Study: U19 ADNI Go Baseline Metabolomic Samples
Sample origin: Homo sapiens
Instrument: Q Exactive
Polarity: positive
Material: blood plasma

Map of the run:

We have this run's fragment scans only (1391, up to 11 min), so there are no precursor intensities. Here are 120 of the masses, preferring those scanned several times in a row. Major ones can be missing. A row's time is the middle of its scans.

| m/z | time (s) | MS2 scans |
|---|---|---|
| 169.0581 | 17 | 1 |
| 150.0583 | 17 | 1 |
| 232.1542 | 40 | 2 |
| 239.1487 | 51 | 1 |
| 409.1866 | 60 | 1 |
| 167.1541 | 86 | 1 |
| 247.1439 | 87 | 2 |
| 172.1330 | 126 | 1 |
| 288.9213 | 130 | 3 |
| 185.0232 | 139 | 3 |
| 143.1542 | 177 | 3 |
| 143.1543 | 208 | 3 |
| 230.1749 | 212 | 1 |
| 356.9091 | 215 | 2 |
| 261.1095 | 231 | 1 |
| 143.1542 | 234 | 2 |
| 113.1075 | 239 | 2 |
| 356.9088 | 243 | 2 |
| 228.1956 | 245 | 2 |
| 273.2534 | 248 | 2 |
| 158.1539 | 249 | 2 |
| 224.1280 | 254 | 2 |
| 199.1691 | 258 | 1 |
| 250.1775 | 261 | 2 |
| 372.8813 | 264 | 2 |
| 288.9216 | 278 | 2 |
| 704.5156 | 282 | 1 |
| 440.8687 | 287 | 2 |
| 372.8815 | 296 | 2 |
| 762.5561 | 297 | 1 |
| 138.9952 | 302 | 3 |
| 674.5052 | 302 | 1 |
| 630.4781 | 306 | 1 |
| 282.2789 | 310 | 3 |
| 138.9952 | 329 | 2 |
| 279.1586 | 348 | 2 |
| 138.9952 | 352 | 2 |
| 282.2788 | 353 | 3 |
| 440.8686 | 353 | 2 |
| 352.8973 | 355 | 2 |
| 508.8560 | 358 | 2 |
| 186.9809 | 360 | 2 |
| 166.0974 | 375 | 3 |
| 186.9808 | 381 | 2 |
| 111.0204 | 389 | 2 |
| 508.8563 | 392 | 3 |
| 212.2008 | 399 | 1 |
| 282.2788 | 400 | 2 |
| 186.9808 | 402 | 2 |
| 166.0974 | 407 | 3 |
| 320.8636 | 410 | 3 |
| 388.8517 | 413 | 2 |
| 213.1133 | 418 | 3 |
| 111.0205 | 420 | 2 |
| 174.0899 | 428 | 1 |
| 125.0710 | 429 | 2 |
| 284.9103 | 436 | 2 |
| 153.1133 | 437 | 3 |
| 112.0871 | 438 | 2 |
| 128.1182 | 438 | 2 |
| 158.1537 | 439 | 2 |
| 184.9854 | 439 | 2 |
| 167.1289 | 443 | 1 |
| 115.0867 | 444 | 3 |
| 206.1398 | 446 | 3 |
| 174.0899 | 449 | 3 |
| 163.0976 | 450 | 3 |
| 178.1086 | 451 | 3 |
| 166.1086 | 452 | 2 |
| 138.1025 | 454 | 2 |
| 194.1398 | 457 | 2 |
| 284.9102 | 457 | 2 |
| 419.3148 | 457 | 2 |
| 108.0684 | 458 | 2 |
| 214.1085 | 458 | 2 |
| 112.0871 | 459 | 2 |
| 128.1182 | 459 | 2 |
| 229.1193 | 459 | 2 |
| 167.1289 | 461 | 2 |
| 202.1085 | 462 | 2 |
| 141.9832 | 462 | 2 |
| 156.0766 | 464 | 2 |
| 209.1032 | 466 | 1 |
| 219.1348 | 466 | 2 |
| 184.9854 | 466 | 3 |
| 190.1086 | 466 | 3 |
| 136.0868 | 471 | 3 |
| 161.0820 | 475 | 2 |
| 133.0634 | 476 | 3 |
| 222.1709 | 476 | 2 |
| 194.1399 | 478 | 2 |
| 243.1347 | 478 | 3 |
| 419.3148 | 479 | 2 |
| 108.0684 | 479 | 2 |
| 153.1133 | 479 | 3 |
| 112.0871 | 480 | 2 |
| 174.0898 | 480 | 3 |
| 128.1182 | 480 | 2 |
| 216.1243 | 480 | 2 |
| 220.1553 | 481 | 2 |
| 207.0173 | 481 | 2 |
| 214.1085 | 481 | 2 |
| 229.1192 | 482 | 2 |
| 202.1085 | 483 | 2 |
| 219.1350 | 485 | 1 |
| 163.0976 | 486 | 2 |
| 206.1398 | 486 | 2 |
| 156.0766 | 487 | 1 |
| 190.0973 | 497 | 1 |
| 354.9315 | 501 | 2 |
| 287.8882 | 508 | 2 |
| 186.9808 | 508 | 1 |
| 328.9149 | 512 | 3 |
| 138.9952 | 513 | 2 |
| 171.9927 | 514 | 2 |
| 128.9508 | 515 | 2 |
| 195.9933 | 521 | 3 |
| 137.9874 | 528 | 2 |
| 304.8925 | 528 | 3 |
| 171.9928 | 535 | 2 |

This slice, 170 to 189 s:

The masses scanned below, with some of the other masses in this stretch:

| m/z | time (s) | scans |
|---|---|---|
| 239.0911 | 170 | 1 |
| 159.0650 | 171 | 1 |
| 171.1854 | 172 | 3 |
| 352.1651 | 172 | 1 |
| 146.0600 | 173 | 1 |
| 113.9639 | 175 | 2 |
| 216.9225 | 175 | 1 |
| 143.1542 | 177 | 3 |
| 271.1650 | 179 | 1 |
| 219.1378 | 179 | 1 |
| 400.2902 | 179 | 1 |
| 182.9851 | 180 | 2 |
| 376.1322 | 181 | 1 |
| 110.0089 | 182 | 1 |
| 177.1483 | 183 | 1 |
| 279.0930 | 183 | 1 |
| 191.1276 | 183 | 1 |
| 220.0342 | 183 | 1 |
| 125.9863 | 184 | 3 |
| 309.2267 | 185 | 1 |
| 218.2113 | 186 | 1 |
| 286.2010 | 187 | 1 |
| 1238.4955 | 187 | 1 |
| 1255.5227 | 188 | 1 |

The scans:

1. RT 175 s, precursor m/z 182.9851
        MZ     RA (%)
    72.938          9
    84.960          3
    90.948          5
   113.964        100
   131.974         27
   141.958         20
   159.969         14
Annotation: Reads as inorganic or metal-containing ion.

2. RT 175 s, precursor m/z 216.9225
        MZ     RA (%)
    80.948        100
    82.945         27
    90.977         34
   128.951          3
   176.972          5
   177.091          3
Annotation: Probably not a sample metabolite as such: salt cluster ion, C2O2ClF3Na3+.

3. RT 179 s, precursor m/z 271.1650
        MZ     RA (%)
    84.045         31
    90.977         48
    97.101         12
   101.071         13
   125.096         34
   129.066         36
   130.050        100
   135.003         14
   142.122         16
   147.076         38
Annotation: Probably FA 8:1 amide of glutamine, C13H22N2O4, as [M+H]+.
Peaks: 84.045: C4H6NO+; 97.101: C7H13+; 101.071: C4H9N2O+; 125.096: C8H13O+; 129.066: C5H9N2O2+; 130.050: C5H8NO3+; 142.122: C8H16NO+; 147.076: C5H11N2O3+

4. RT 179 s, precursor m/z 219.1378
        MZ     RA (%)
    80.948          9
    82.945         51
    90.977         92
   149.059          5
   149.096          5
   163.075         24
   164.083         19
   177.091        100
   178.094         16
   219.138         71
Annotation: C14H19O2+; most likely C14H18O2 as [M+H]+. No structure assigned.

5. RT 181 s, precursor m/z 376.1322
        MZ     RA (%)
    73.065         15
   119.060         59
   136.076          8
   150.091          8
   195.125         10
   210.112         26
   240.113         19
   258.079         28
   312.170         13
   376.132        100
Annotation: Tentatively COCCCOc1ccnc(CS(=O)(=O)c2nc3ccccc3[nH]2)c1C (C18H21N3O4S, [M+H]+).
Chance of each structure for C18H21N3O4S [M+H]+: COCCCOc1ccnc(CS(=O)(=O)c2nc3ccccc3[nH]2)c1C (0.67); COCCCOc1cc[n+]([O-])c(CS(=O)c2nc3ccccc3[nH]2)c1C (0.16); other (0.17)
Peaks: 73.065: C4H9O+; 119.060: C7H7N2+; 136.076: C8H10NO+; 150.091: C9H12NO+; 195.125: C11H17NO2+•; 210.112: C11H16NO3+; 240.113: C14H14N3O+; 376.132: C18H22N3O4S+ precursor

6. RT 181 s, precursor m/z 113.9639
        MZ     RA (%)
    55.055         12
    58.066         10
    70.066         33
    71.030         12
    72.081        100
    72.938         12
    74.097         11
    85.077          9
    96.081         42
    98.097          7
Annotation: No formula scored well. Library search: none.

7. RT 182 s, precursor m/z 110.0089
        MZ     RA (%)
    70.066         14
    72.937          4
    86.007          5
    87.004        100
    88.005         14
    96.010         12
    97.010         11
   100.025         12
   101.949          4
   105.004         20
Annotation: Probably not a sample metabolite as such: magnesium adduct ion, MgC3H4NO2+.

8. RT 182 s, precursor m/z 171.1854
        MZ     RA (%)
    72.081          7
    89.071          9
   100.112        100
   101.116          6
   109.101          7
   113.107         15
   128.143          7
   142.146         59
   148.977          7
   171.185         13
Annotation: C10H23N2+; most likely C10H22N2 as [M+H]+. No structure assigned.
Chance of each structure for C10H22N2 [M+H]+: N,N,N',N'-tetraethylethene-1,2-diamine, CCN(C=CN(CC)CC)CC (0.17); other (0.83)
Peaks: 72.081: C4H10N+ loss of C6H13N; 100.112: C6H14N+ loss of C4H9N; 113.107: C6H13N2+ loss of C4H10; 128.143: C8H18N+ loss of C2H5N; 171.185: C10H23N2+ precursor

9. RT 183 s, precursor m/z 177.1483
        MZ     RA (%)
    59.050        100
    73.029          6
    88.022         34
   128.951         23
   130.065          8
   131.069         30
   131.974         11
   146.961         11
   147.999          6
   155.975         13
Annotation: Best ion formula, uncertain: C9H21O3+. Some main peaks are unassigned, so the spectrum may be mixed.

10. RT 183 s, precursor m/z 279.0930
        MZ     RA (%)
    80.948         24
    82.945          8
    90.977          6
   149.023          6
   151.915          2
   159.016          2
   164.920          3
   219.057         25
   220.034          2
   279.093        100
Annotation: Composition C18H16OP+; not identified further. This scan alone may not settle the call.

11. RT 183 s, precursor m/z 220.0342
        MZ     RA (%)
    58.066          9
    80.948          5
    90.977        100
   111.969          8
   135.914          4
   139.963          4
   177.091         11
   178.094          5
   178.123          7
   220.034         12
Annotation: Reads as inorganic or metal-containing ion.

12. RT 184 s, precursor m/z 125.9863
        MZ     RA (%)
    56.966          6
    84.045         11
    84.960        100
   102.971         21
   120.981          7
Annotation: Probably not a sample metabolite as such: calcium adduct ion, CaC3H4NO2+.

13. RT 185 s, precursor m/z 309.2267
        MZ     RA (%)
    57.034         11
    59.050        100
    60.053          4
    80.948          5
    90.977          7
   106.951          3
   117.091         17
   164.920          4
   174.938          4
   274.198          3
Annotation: Tentatively PPG (5), CC(O)COC(C)COC(C)COC(C)COC(C)CO (C15H32O6, [M+H]+). This scan alone may not settle the call.
Chance of each structure for C15H32O6 [M+H]+: PPG (5), CC(O)COC(C)COC(C)COC(C)COC(C)CO (0.53); CC(O)COC(C)COCC(C)OCC(C)OCC(C)O (0.06); other (0.41)
Peaks: 57.034: C3H5O+; 59.050: C3H7O+; 117.091: C6H13O2+

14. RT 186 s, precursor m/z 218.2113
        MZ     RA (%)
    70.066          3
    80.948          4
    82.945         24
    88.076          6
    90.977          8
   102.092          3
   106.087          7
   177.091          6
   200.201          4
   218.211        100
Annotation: Composition C12H28NO2+; not identified further.

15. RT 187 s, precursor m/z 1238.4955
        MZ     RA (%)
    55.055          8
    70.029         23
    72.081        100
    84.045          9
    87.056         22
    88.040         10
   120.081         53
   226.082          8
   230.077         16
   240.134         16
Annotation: By mass alone: 120.081 C8H10N+, 88.040 C3H6NO2+, 87.056 C3H7N2O+, 84.045 C4H6NO+. No formula scored well. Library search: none.

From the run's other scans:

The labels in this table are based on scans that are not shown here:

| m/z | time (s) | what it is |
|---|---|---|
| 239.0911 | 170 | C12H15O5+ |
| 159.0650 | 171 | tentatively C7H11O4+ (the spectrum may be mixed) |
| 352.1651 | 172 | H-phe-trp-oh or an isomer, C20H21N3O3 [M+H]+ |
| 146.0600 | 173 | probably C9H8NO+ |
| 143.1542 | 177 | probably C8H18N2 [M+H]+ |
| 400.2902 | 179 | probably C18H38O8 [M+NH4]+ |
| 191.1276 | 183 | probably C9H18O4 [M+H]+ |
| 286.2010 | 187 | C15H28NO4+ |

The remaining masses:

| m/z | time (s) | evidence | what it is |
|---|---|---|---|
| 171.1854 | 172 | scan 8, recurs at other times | probably C10H22N2 [M+H]+ (perhaps background, or a peak's tail) |
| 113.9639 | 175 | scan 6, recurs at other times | unassigned (perhaps background, or a peak's tail) |
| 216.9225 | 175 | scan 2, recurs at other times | probably a salt cluster ion (perhaps background, or a peak's tail) |
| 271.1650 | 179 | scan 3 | likely FA 8:1 amide of glutamine, C13H22N2O4 [M+H]+ |
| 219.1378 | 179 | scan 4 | probably C14H18O2 [M+H]+ |
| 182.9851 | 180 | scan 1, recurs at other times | probably an inorganic or metal-containing ion (perhaps background, or a peak's tail) |
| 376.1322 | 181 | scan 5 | tentatively COCCCOc1ccnc(CS(=O)(=O)c2nc3ccccc3[nH]2)c1C, C18H21N3O4S [M+H]+ |
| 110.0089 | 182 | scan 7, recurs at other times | probably a magnesium adduct ion (perhaps background, or a peak's tail) |
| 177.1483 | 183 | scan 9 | tentatively C9H21O3+ (the spectrum may be mixed) |
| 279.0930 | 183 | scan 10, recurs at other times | probably C18H16OP+ (perhaps background, or a peak's tail) |
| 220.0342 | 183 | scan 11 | probably an inorganic or metal-containing ion |
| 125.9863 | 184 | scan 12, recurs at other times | probably a calcium adduct ion (perhaps background, or a peak's tail) |
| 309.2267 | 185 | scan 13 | tentatively PPG (5), C15H32O6 [M+H]+, usually a lab contaminant |
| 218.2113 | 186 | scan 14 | probably C12H28NO2+ |
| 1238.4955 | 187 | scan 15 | unassigned |
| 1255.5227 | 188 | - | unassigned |